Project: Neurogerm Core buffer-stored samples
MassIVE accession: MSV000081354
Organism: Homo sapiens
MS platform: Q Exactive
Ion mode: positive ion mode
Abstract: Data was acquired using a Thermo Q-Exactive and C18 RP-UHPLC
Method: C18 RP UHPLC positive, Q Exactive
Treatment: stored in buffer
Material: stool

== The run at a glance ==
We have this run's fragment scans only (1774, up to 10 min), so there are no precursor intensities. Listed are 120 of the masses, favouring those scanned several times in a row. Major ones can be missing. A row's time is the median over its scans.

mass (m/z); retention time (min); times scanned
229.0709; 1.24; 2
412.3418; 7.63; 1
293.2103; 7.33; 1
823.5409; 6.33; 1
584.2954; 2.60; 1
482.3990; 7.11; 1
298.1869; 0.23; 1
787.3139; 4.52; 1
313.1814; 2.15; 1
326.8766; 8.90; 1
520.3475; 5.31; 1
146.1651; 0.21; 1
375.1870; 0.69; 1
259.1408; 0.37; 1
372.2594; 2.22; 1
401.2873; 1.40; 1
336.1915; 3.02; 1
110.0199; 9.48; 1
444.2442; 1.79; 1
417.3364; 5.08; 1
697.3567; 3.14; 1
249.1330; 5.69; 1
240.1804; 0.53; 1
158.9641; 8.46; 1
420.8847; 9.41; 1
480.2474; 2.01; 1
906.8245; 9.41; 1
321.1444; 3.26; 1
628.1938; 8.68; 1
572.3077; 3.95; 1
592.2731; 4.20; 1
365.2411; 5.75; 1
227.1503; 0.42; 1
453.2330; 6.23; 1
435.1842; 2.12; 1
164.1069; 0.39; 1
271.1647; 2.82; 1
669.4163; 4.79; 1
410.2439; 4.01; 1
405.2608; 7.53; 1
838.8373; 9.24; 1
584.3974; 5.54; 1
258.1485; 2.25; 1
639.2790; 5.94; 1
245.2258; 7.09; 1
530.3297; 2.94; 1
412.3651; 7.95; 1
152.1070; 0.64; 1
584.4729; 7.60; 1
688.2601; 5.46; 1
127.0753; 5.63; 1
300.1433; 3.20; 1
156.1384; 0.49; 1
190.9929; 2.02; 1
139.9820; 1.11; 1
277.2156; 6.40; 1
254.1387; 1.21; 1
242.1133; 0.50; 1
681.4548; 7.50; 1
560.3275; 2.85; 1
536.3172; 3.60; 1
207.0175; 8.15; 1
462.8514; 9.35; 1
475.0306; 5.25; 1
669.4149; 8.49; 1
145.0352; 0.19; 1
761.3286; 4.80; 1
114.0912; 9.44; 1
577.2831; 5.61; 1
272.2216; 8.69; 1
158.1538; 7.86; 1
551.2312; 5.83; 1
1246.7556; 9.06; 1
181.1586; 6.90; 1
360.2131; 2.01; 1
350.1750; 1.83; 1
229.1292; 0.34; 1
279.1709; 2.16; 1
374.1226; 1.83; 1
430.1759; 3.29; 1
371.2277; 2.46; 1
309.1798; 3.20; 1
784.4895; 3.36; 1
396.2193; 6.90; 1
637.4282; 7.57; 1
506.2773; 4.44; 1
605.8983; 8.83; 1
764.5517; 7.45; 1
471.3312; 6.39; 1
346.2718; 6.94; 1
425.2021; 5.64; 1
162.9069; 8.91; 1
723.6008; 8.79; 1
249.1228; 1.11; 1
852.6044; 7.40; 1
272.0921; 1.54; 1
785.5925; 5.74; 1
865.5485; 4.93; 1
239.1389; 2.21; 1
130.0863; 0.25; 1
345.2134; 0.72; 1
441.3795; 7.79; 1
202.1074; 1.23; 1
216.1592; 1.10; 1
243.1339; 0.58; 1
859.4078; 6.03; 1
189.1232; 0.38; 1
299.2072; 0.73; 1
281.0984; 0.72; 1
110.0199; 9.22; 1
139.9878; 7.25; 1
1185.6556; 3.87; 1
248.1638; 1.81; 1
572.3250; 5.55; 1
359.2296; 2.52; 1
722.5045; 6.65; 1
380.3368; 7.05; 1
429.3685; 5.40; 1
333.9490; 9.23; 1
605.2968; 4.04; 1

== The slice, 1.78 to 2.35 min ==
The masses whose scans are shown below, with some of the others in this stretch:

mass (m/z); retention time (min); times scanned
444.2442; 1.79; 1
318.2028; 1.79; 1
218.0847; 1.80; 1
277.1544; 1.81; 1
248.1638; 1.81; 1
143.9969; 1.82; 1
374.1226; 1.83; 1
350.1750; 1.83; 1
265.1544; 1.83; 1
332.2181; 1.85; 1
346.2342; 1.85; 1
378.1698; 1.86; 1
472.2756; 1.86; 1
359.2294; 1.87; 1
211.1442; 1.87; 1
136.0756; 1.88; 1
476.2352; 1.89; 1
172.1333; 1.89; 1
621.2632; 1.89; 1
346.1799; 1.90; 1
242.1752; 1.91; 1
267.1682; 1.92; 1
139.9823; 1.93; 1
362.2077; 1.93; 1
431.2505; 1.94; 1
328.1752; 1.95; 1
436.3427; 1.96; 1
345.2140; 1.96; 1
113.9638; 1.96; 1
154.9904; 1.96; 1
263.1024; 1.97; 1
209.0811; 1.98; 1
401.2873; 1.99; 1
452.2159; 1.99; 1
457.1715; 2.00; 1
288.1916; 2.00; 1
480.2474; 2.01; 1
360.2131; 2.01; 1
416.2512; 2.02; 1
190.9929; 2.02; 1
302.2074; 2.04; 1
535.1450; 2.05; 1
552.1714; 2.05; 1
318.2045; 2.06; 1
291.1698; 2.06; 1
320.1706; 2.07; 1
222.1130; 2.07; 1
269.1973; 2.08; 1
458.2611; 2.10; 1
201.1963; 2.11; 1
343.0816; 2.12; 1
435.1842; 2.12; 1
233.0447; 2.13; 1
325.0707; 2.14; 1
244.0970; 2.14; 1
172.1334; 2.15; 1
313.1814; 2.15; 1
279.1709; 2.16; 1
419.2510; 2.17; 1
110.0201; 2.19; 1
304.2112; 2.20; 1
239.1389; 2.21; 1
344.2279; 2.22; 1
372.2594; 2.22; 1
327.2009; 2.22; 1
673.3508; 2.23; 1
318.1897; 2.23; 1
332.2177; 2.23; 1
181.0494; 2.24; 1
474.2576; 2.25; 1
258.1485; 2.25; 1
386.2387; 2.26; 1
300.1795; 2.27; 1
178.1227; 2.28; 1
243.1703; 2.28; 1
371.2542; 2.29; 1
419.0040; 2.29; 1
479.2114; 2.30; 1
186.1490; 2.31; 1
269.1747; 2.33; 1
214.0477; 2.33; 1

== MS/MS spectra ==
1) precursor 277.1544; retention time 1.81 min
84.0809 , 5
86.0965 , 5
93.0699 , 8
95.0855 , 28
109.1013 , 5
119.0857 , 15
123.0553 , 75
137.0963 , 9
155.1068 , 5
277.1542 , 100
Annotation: The ion is C15H21N2O3+. Estimated probability 0.98.
Peak assignments: 84.0809 = C5H10N+ | 86.0965 = C5H12N+ | 93.0699 = C7H9+ | 95.0855 = C7H11+ | 109.1013 = C8H13+ | 119.0857 = C9H11+ | 123.0553 = C6H7N2O+ | 137.0963 = C9H13O+ | 155.1068 = C9H15O2+ | 277.1542 = C15H21N2O3+ (precursor)

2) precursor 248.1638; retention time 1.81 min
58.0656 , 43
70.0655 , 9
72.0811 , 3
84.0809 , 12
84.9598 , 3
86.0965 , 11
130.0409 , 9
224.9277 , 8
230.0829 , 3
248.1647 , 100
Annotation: The ion is C15H22NO2+. Estimated probability 0.99.
Peak assignments: 58.0656 = C3H8N+ | 70.0655 = C4H8N+ | 72.0811 = C4H10N+ | 84.0809 = C5H10N+ | 86.0965 = C5H12N+ | 130.0409 = C9H6O+• | 248.1647 = C15H22NO2+ (precursor)

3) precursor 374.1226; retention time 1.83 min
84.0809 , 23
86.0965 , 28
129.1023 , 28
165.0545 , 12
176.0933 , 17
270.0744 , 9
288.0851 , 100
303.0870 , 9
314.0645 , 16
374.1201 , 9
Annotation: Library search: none. No confident formula. Fragments with one fitting formula: 129.1023 C6H13N2O+, 86.0965 C5H12N+, 84.0809 C5H10N+. Commonly read as 86.0965 (leucine or isoleucine immonium), 84.0809 (lysine or pipecolate immonium), though other structures fit.

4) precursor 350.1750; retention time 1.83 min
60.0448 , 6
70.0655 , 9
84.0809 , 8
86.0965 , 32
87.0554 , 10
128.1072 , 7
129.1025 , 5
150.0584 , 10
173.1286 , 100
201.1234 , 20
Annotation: Ion C14H28N3O5S+, likely [M+H]+ of C14H27N3O5S; structure open. Estimated probability 1.00. Class: Carboxylic acids and derivatives.
Peak assignments: 60.0448 = C2H6NO+ | 70.0655 = C4H8N+ | 84.0809 = C5H10N+ | 86.0965 = C5H12N+ | 87.0554 = C3H7N2O+ | 128.1072 = C7H14NO+ | 129.1025 = C6H13N2O+ | 150.0584 = C5H12NO2S+ | 173.1286 = C8H17N2O2+ | 201.1234 = C9H17N2O3+

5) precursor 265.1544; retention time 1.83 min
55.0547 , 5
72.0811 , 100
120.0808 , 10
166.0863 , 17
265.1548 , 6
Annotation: Likely Valylphenylalanine, CC(C)C(N)C(=O)NC(Cc1ccccc1)C(=O)O or a close isomer (C14H20N2O3, [M+H]+). Estimated probability 0.77. Class: Carboxylic acids and derivatives.
Peak assignments: 55.0547 = C4H7+ | 72.0811 = C4H10N+ | 120.0808 = C8H10N+ | 166.0863 = C9H12NO2+ (C5H9NO lost) | 265.1548 = C14H21N2O3+ (precursor)

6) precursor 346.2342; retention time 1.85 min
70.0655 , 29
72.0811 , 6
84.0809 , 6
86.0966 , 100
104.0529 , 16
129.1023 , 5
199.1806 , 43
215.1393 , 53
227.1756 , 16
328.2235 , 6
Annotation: [M+H]+ of C16H31N3O5; a weak lead is Leu-Leu-Thr, CC(C)CC(N)C(=O)NC(CC(C)C)C(=O)NC(C(=O)O)C(C)O or something close to it. Estimated probability 0.50. Class: Polypeptides.
Peak assignments: 70.0655 = C4H8N+ | 72.0811 = C4H10N+ | 84.0809 = C5H10N+ | 86.0966 = C5H12N+ | 129.1023 = C6H13N2O+ | 199.1806 = C11H23N2O+ | 215.1393 = C10H19N2O3+ | 227.1756 = C12H23N2O2+ | 328.2235 = C16H30N3O4+ (H2O lost)

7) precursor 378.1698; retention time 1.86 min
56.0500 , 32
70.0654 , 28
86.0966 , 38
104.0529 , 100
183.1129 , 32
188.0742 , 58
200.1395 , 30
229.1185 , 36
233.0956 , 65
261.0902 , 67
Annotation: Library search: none. Formula candidates: C15H28N3O6S+, score 0.09. Fragments with one fitting formula: 86.0966 C5H12N+, 70.0654 C4H8N+, 56.0500 C3H6N+. Commonly read as 86.0966 (leucine or isoleucine immonium), 70.0654 (proline immonium), though other structures fit.

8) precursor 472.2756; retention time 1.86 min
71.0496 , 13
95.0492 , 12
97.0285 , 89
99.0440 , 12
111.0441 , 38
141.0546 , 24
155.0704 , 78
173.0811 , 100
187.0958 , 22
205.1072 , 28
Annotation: Ion C20H42NO11+, likely [M+NH4]+ of C20H38O11; structure open. Estimated probability 0.96. Class: Organooxygen compounds.
Candidates for C20H38O11 [M+NH4]+, with the chance of each: 0.09 COCC1OC(OC2(COC)OC(COC)C(OC)C2OC)C(OC)C(OC)C1OC | 0.09 Methyl cellulose, COCC1OC(OC2C(COC)OC(OC)C(OC)C2OC)C(OC)C(OC)C1OC | 0.04 COCC1OC(OC2C(OC)OC(COC)C(OC)C2OC)C(OC)C(OC)C1OC | 0.03 COCC1OC(OCC2OC(COC)(OC)C(OC)C2OC)C(OC)C(OC)C1OC | 0.75 other
Peak assignments: 71.0496 = C4H7O+ | 95.0492 = C6H7O+ | 97.0285 = C5H5O2+ | 99.0440 = C5H7O2+ | 111.0441 = C6H7O2+ | 141.0546 = C7H9O3+ | 155.0704 = C8H11O3+ | 173.0811 = C8H13O4+ | 187.0958 = C9H15O4+ | 205.1072 = C9H17O5+

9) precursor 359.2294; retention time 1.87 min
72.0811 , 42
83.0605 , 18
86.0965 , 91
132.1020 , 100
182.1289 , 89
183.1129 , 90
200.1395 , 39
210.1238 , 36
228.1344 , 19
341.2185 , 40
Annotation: [M+H]+ of C16H30N4O5; a weak lead is Gln-Val-Leu, CC(C)CC(NC(=O)C(NC(=O)C(N)CCC(N)=O)C(C)C)C(=O)O or something close to it. Estimated probability 0.52.
Candidates for C16H30N4O5 [M+H]+, with the chance of each: 0.33 Gln-Val-Leu, CC(C)CC(NC(=O)C(NC(=O)C(N)CCC(N)=O)C(C)C)C(=O)O | 0.12 Gln-Val-Ile, CCC(C)C(NC(=O)C(NC(=O)C(N)CCC(N)=O)C(C)C)C(=O)O | 0.55 other
Peak assignments: 72.0811 = C4H10N+ | 83.0605 = C4H7N2+ | 86.0965 = C5H12N+ | 132.1020 = C6H14NO2+ | 182.1289 = C9H16N3O+ | 183.1129 = C9H15N2O2+ | 200.1395 = C9H18N3O2+ | 210.1238 = C10H16N3O2+ | 228.1344 = C10H18N3O3+ | 341.2185 = C16H29N4O4+ (H2O lost)

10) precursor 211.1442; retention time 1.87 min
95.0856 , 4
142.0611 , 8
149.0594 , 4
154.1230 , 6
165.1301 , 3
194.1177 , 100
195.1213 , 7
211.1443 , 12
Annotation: The ion is C11H19N2O2+. Estimated probability 0.97.
Peak assignments: 95.0856 = C7H11+ | 154.1230 = C9H16NO+ (C2H3NO lost) | 194.1177 = C11H16NO2+ (NH3 lost) | 211.1443 = C11H19N2O2+ (precursor)

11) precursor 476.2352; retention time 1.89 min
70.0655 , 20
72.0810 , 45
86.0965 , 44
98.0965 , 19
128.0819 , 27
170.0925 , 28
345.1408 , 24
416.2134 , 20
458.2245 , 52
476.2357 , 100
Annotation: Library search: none. Formula candidates: C19H34N5O9+, score 0.18. Losses from the precursor: H2O to 458.2245, C2H4O2 to 416.2134. Fragments with one fitting formula: 170.0925 C7H12N3O2+, 128.0819 C5H10N3O+, 98.0965 C6H12N+, 86.0965 C5H12N+, 72.0810 C4H10N+, 70.0655 C4H8N+. Commonly read as 86.0965 (leucine or isoleucine immonium), 70.0655 (proline immonium), though other structures fit.

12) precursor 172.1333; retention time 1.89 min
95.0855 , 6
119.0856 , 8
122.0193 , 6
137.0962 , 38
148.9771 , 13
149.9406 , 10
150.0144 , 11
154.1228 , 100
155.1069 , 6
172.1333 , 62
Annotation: C9H17NO2, [M+H]+: gabapentin or an isomer (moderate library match). C(=O)(O)CC1(CN)CCCCC1. Belongs to Organic acids and derivatives / Carboxylic acids and derivatives.
Peak assignments: 95.0855 = C7H11+ (C2H7NO2 lost) | 119.0856 = C9H11+ (2 H2O + NH3 lost) | 137.0962 = C9H13O+ (H2O + NH3 lost) | 154.1228 = C9H16NO+ (H2O lost) | 155.1069 = C9H15O2+ (NH3 lost) | 172.1333 = C9H18NO2+ (precursor)

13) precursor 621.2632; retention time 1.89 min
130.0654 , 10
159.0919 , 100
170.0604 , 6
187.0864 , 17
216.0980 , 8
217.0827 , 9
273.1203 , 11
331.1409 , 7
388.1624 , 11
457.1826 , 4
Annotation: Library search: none. No confident formula. Fragments with one fitting formula: 159.0919 C10H11N2+, 130.0654 C9H8N+. Commonly read as 159.0919 (tryptophan immonium), though other structures fit.

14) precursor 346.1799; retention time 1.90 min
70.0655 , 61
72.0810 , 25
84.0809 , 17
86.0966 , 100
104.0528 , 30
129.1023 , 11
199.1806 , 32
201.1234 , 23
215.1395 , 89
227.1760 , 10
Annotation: Ion C15H28N3O4S+, likely [M+H]+ of C15H27N3O4S; structure open. Estimated probability 0.96.
Candidates for C15H27N3O4S [M+H]+, with the chance of each: 0.32 Met-Pro-Val, CSCCC(N)C(=O)N1CCCC1C(=O)NC(C(=O)O)C(C)C | 0.68 other
Peak assignments: 70.0655 = C4H8N+ | 72.0810 = C4H10N+ | 84.0809 = C5H10N+ | 86.0966 = C5H12N+ | 104.0528 = C4H10NS+ | 129.1023 = C6H13N2O+ | 199.1806 = C11H23N2O+ | 201.1234 = C9H17N2O3+ | 215.1395 = C10H19N2O3+ | 227.1760 = C12H23N2O2+

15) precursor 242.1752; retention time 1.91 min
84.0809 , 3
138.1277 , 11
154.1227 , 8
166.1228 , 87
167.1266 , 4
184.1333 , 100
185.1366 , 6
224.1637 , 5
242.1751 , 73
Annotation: Ion C13H24NO3+, likely [M+H]+ of C13H23NO3; structure open. Estimated probability 0.97.
Peak assignments: 138.1277 = C9H16N+ | 154.1227 = C9H16NO+ (C4H8O2 lost) | 166.1228 = C10H16NO+ (C3H8O2 lost) | 184.1333 = C10H18NO2+ (C3H6O lost) | 224.1637 = C13H22NO2+ (H2O lost) | 242.1751 = C13H24NO3+ (precursor)

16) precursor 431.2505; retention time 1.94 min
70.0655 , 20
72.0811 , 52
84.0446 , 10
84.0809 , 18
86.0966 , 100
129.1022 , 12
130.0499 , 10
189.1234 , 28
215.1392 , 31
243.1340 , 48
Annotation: Ion C19H35N4O7+, likely [M+H]+ of C19H34N4O7; structure open. Estimated probability 0.93.
Candidates for C19H34N4O7 [M+H]+, with the chance of each: 0.11 CC(C)CC(N)C(=O)NC(CCC(=O)O)C(=O)NC(C)C(=O)NC(C(=O)O)C(C)C (in silico) | 0.89 other
Peak assignments: 70.0655 = C4H8N+ | 72.0811 = C4H10N+ | 84.0446 = C4H6NO+ | 84.0809 = C5H10N+ | 86.0966 = C5H12N+ | 129.1022 = C6H13N2O+ | 130.0499 = C5H8NO3+ | 189.1234 = C8H17N2O3+ | 215.1392 = C10H19N2O3+ | 243.1340 = C11H19N2O4+

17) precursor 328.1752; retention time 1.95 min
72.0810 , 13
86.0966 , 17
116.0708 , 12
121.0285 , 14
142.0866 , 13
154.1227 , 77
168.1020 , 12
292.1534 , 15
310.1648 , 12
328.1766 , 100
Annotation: The ion is best explained as C16H26NO6+.
Peak assignments: 72.0810 = C4H10N+ | 86.0966 = C5H12N+ | 116.0708 = C5H10NO2+ | 121.0285 = C7H5O2+ | 142.0866 = C7H12NO2+ | 154.1227 = C9H16NO+ | 168.1020 = C9H14NO2+ | 292.1534 = C16H22NO4+ (2 H2O lost) | 310.1648 = C16H24NO5+ (H2O lost) | 328.1766 = C16H26NO6+ (precursor)

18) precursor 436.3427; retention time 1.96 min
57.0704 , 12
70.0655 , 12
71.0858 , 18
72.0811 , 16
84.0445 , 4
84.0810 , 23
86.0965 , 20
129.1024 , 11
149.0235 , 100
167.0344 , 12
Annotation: The ion is C26H46NO4+. Estimated probability 0.99. Class: Benzene and substituted derivatives.
Peak assignments: 57.0704 = C4H9+ | 71.0858 = C5H11+ | 149.0235 = C8H5O3+ | 167.0344 = C8H7O4+

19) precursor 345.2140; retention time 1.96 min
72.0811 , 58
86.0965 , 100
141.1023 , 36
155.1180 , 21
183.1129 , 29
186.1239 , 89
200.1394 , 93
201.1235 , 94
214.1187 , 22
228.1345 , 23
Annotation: Ion C15H29N4O5+, likely [M+H]+ of C15H28N4O5; structure open. Estimated probability 1.00.
Peak assignments: 72.0811 = C4H10N+ | 86.0965 = C5H12N+ | 141.1023 = C7H13N2O+ | 155.1180 = C8H15N2O+ | 183.1129 = C9H15N2O2+ | 186.1239 = C8H16N3O2+ | 200.1394 = C9H18N3O2+ | 201.1235 = C9H17N2O3+ | 214.1187 = C9H16N3O3+ | 228.1345 = C10H18N3O3+

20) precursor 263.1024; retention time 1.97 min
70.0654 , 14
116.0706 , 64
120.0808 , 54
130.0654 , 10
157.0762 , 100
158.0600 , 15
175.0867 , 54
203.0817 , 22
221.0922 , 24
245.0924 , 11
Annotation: The ion is C13H15N2O4+. Estimated probability 0.92.
Candidates for C13H14N2O4 [M+H]+, with the chance of each: 0.16 CC(=O)N1C(C(=O)O)CC2(O)c3ccccc3NC12 | 0.84 other
Peak assignments: 70.0654 = C4H8N+ | 116.0706 = C5H10NO2+ | 120.0808 = C8H10N+ | 130.0654 = C9H8N+ | 157.0762 = C10H9N2+ | 158.0600 = C10H8NO+ | 175.0867 = C10H11N2O+ (C3H4O3 lost) | 203.0817 = C11H11N2O2+ (C2H4O2 lost) | 221.0922 = C11H13N2O3+ (C2H2O lost) | 245.0924 = C13H13N2O3+ (H2O lost)

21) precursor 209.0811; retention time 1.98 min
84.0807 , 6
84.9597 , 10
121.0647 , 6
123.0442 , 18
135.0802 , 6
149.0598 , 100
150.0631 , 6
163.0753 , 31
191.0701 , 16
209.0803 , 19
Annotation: The ion is C11H13O4+. Estimated probability 1.00.
Peak assignments: 121.0647 = C8H9O+ (C3H4O3 lost) | 123.0442 = C7H7O2+ (C4H6O2 lost) | 135.0802 = C9H11O+ (C2H2O3 lost) | 149.0598 = C9H9O2+ (C2H4O2 lost) | 163.0753 = C10H11O2+ (CH2O2 lost) | 191.0701 = C11H11O3+ (H2O lost) | 209.0803 = C11H13O4+ (precursor)

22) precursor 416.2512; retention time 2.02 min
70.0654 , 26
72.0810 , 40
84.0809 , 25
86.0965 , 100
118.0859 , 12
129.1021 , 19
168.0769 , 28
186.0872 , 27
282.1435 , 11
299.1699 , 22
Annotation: Ion C18H34N5O6+, likely [M+H]+ of C18H33N5O6; structure open. Estimated probability 0.94.
Peak assignments: 70.0654 = C4H8N+ | 72.0810 = C4H10N+ | 84.0809 = C5H10N+ | 86.0965 = C5H12N+ | 118.0859 = C5H12NO2+ | 129.1021 = C6H13N2O+ | 168.0769 = C7H10N3O2+ | 186.0872 = C7H12N3O3+

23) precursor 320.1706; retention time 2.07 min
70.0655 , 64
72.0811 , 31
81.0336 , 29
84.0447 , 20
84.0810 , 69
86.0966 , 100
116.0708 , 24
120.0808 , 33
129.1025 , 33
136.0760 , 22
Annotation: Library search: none. No confident formula. Fragments with one fitting formula: 129.1025 C6H13N2O+, 120.0808 C8H10N+, 116.0708 C5H10NO2+, 86.0966 C5H12N+, 84.0810 C5H10N+, 84.0447 C4H6NO+, 81.0336 C5H5O+, 72.0811 C4H10N+, 70.0655 C4H8N+. Commonly read as 120.0808 (phenylalanine immonium), 86.0966 (leucine or isoleucine immonium), 84.0810 (lysine or pipecolate immonium), though other structures fit.

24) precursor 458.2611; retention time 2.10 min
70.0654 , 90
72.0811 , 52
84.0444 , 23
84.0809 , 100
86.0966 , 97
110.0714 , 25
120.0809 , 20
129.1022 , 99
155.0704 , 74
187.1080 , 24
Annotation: Ion formula probably C20H36N5O7+. This ion alone may not settle the call. Estimated probability 0.72.
Peak assignments: 70.0654 = C4H8N+ | 72.0811 = C4H10N+ | 84.0444 = C4H6NO+ | 84.0809 = C5H10N+ | 86.0966 = C5H12N+ | 110.0714 = C5H8N3+ | 120.0809 = C8H10N+ | 129.1022 = C6H13N2O+ | 155.0704 = C8H11O3+ | 187.1080 = C8H15N2O3+

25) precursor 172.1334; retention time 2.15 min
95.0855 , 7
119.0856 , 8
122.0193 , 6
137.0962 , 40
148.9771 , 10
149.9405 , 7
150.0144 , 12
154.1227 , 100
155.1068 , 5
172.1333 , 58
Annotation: Level 3: C9H17NO2 | [M+H]+ | gabapentin or isomer | NCC1(CC(=O)O)CCCCC1. Class: Organic acids and derivatives / Carboxylic acids and derivatives.
Peak assignments: 95.0855 = C7H11+ (C2H7NO2 lost) | 119.0856 = C9H11+ (2 H2O + NH3 lost) | 137.0962 = C9H13O+ (H2O + NH3 lost) | 154.1227 = C9H16NO+ (H2O lost) | 155.1068 = C9H15O2+ (NH3 lost) | 172.1333 = C9H18NO2+ (precursor)

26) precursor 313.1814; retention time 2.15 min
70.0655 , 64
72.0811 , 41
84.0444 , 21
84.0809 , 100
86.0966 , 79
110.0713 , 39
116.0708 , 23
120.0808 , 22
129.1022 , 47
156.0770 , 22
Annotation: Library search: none. No confident formula. Fragments with one fitting formula: 110.0713 C5H8N3+, 86.0966 C5H12N+, 84.0809 C5H10N+, 84.0444 C4H6NO+, 72.0811 C4H10N+, 70.0655 C4H8N+. Commonly read as 110.0713 (histidine immonium), 86.0966 (leucine or isoleucine immonium), 84.0809 (lysine or pipecolate immonium), though other structures fit.

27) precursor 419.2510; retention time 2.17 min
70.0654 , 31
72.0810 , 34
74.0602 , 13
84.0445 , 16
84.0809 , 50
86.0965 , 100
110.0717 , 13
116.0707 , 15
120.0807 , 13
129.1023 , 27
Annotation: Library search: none. No confident formula. Fragments with one fitting formula: 129.1023 C6H13N2O+, 120.0807 C8H10N+, 116.0707 C5H10NO2+, 86.0965 C5H12N+, 84.0809 C5H10N+, 84.0445 C4H6NO+, 74.0602 C3H8NO+, 72.0810 C4H10N+, 70.0654 C4H8N+. Commonly read as 86.0965 (leucine or isoleucine immonium), 84.0809 (lysine or pipecolate immonium), 84.0445 (glutamate or glutamine fragment), though other structures fit.

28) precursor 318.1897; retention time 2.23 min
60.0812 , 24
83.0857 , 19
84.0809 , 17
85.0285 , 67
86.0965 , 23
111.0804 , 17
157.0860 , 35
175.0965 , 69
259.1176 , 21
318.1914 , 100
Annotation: Fragments are those of a acylcarnitine. Mass fits CAR 8:1;O2, C15H27NO6, as [M+H]+.
Peak assignments: 60.0812 = C3H10N+ | 83.0857 = C6H11+ | 84.0809 = C5H10N+ | 85.0285 = C4H5O2+ | 86.0965 = C5H12N+ | 111.0804 = C7H11O+ | 157.0860 = C8H13O3+ | 175.0965 = C8H15O4+ | 259.1176 = C12H19O6+ (C3H9N lost) | 318.1914 = C15H28NO6+ (precursor)

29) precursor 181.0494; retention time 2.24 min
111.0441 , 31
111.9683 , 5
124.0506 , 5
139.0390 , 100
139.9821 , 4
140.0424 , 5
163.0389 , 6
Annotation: Ion C9H9O4+, likely [M+H]+ of C9H8O4; structure open. Estimated probability 0.84.
Peak assignments: 111.0441 = C6H7O2+ (C3H2O2 lost) | 139.0390 = C7H7O3+ (C2H2O lost) | 163.0389 = C9H7O3+ (H2O lost)

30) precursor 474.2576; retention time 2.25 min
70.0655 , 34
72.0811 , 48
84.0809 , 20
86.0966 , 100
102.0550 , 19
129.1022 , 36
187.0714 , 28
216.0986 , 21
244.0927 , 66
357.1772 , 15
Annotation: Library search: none. Formula candidates: C23H37N3NaO6+, score 0.13. Fragments with one fitting formula: 129.1022 C6H13N2O+, 102.0550 C4H8NO2+, 86.0966 C5H12N+, 84.0809 C5H10N+, 72.0811 C4H10N+, 70.0655 C4H8N+. Commonly read as 86.0966 (leucine or isoleucine immonium), 84.0809 (lysine or pipecolate immonium), 70.0655 (proline immonium), though other structures fit.

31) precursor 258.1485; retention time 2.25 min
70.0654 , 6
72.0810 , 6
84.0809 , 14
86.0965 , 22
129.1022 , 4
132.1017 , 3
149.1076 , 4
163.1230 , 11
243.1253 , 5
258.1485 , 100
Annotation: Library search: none. No confident formula. Fragments with one fitting formula: 163.1230 C10H15N2+, 149.1076 C9H13N2+, 86.0965 C5H12N+, 84.0809 C5H10N+, 72.0810 C4H10N+, 70.0654 C4H8N+. Commonly read as 86.0965 (leucine or isoleucine immonium), 84.0809 (lysine or pipecolate immonium), 70.0654 (proline immonium), though other structures fit.

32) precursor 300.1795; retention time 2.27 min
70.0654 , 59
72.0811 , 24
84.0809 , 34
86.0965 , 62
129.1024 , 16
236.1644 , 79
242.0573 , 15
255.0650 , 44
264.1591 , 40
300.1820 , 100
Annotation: Appears at about the same time as scan 28, and the two masses fit one molecule, C15H27NO6, as [M+H]+ there and [M+H-H2O]+ here. That would make the ion C15H26NO5+.
Peak assignments: 70.0654 = C4H8N+ | 72.0811 = C4H10N+ | 84.0809 = C5H10N+ | 86.0965 = C5H12N+ | 236.1644 = C14H22NO2+ (CH2O2 + H2O lost) | 264.1591 = C15H22NO3+ (2 H2O lost) | 300.1820 = C15H26NO5+ (precursor)

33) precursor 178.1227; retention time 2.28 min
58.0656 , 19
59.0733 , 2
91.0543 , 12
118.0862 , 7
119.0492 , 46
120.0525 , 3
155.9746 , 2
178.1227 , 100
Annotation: The ion is C11H16NO+. Estimated probability 1.00. Class: Benzene and substituted derivatives.
Candidates for C11H16NO [M]+, with the chance of each: 0.34 (3-formylphenyl)methyl-trimethylazanium, C[N+](C)(C)Cc1cccc(C=O)c1 | 0.27 (2-formylphenyl)methyl-trimethylazanium, C[N+](C)(C)Cc1ccccc1C=O | 0.16 trimethyl(phenacyl)azanium, C[N+](C)(C)CC(=O)c1ccccc1 | 0.04 (4-formylphenyl)methyl-trimethylazanium, C[N+](C)(C)Cc1ccc(C=O)cc1 | 0.19 other
Peak assignments: 58.0656 = C3H8N+ | 91.0543 = C7H7+ (C4H9NO lost) | 119.0492 = C8H7O+ (C3H9N lost) | 178.1227 = C11H16NO+ (precursor)

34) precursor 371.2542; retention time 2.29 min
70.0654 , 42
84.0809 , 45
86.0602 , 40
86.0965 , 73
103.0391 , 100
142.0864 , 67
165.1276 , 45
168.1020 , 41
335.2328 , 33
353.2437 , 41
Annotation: Ion formula probably C19H35N2O5+. Estimated probability 0.89.
Peak assignments: 70.0654 = C4H8N+ | 84.0809 = C5H10N+ | 86.0602 = C4H8NO+ | 86.0965 = C5H12N+ | 103.0391 = C4H7O3+ | 142.0864 = C7H12NO2+ | 165.1276 = C11H17O+ | 168.1020 = C9H14NO2+ | 335.2328 = C19H31N2O3+ (2 H2O lost) | 353.2437 = C19H33N2O4+ (H2O lost)

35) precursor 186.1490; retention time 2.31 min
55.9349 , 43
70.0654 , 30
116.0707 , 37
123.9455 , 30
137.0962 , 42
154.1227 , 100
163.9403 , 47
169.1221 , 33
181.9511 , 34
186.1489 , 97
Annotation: Tentatively methyl 2-[1-(aminomethyl)cyclohexyl]acetate, COC(=O)CC1(CN)CCCCC1 (C10H19NO2, [M+H]+). Estimated probability 0.70.
Candidates for C10H19NO2 [M+H]+, with the chance of each: 0.70 methyl 2-[1-(aminomethyl)cyclohexyl]acetate, COC(=O)CC1(CN)CCCCC1 | 0.30 other
Peak assignments: 70.0654 = C4H8N+ | 116.0707 = C5H10NO2+ (C5H10 lost) | 137.0962 = C9H13O+ | 154.1227 = C9H16NO+ (CH4O lost) | 169.1221 = C10H17O2+ (NH3 lost) | 186.1489 = C10H20NO2+ (precursor)

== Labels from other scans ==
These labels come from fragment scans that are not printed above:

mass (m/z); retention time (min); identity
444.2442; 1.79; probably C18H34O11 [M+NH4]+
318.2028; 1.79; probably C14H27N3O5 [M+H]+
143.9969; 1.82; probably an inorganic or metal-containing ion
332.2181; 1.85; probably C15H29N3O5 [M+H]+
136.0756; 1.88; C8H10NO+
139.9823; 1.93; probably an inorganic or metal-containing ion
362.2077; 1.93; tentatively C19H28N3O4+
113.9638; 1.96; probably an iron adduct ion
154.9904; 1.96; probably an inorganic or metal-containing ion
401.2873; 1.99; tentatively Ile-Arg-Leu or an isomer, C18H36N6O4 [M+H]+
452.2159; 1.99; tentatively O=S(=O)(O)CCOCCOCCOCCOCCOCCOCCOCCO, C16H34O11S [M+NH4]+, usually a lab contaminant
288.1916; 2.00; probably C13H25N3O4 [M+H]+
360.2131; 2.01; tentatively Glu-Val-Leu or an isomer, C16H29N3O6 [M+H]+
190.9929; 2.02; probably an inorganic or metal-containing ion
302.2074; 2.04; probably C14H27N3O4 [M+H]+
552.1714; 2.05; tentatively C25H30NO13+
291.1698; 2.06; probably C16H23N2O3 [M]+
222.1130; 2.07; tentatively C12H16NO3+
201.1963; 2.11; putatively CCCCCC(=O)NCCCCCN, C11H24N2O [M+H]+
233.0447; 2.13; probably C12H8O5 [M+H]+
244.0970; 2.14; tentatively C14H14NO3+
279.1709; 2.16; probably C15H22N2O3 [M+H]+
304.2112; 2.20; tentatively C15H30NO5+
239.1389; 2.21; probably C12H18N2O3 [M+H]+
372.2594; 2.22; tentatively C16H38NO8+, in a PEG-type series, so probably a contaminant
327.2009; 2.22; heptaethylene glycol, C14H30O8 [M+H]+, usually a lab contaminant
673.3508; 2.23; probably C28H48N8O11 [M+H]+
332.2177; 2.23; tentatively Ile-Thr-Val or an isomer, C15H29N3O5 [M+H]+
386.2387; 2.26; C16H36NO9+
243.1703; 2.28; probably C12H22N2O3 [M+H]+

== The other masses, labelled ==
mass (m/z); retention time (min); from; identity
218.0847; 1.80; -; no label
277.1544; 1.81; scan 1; C15H21N2O3+
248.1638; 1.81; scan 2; C15H22NO2+
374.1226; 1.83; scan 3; no label
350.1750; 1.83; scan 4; probably C14H27N3O5S [M+H]+
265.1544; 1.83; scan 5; likely Valylphenylalanine or an isomer, C14H20N2O3 [M+H]+
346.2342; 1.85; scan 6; tentatively Leu-Leu-Thr or an isomer, C16H31N3O5 [M+H]+
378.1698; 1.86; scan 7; no label
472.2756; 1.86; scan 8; probably C20H38O11 [M+NH4]+
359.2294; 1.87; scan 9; tentatively Gln-Val-Leu or an isomer, C16H30N4O5 [M+H]+
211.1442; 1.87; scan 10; C11H19N2O2+
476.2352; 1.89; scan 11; no label
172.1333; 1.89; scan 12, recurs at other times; tentatively gabapentin or an isomer, C9H17NO2 [M+H]+ (perhaps background, or a peak's tail)
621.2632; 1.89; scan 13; no label
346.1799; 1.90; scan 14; probably C15H27N3O4S [M+H]+
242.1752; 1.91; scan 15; probably C13H23NO3 [M+H]+
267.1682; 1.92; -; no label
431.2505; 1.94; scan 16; probably C19H34N4O7 [M+H]+
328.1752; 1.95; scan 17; C16H26NO6+
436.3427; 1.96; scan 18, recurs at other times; C26H46NO4+ (perhaps background, or a peak's tail)
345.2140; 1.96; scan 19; probably C15H28N4O5 [M+H]+
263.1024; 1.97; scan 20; C13H15N2O4+
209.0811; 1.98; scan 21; C11H13O4+
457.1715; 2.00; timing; probably [M+Na]+ of the molecule that gives 452.2159 (tentatively O=S(=O)(O)CCOCCOCCOCCOCCOCCOCCOCCO), usually a lab contaminant
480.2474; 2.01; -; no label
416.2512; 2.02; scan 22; probably C18H33N5O6 [M+H]+
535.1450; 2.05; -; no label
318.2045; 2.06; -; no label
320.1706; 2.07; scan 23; no label
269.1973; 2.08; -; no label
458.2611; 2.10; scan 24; tentatively C20H36N5O7+
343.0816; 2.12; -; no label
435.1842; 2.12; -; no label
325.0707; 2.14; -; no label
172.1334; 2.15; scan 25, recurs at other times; tentatively gabapentin or an isomer, C9H17NO2 [M+H]+ (perhaps background, or a peak's tail)
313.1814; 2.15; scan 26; no label
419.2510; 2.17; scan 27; no label
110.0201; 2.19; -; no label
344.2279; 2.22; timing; probably [M+NH4]+ of the molecule that gives 327.2009 (heptaethylene glycol), usually a lab contaminant
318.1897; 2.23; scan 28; CAR 8:1;O2, C15H27NO6 [M+H]+
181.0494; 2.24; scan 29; probably C9H8O4 [M+H]+
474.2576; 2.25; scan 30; no label
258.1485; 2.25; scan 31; no label
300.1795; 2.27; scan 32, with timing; probably [M+H-H2O]+ of the molecule that gives 318.1897 (CAR 8:1;O2)
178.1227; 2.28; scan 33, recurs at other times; C11H16NO+ (perhaps background, or a peak's tail)
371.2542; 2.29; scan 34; tentatively C19H35N2O5+
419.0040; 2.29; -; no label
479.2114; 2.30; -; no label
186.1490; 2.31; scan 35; tentatively methyl 2-[1-(aminomethyl)cyclohexyl]acetate, C10H19NO2 [M+H]+
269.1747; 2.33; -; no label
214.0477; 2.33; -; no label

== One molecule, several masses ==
- At 1.99 min, 2 masses probably come from one molecule, tentatively O=S(=O)(O)CCOCCOCCOCCOCCOCCOCCOCCO (C16H34O11S), usually a lab contaminant: 452.2159 [M+NH4]+ and 457.1715 [M+Na]+.
- At 2.22 min, 2 masses probably come from one molecule, heptaethylene glycol (C14H30O8), usually a lab contaminant: 327.2009 [M+H]+ and 344.2279 [M+NH4]+.
- At 2.23 min, 2 masses probably come from one molecule, CAR 8:1;O2 (C15H27NO6): 318.1897 [M+H]+ and 300.1795 [M+H-H2O]+.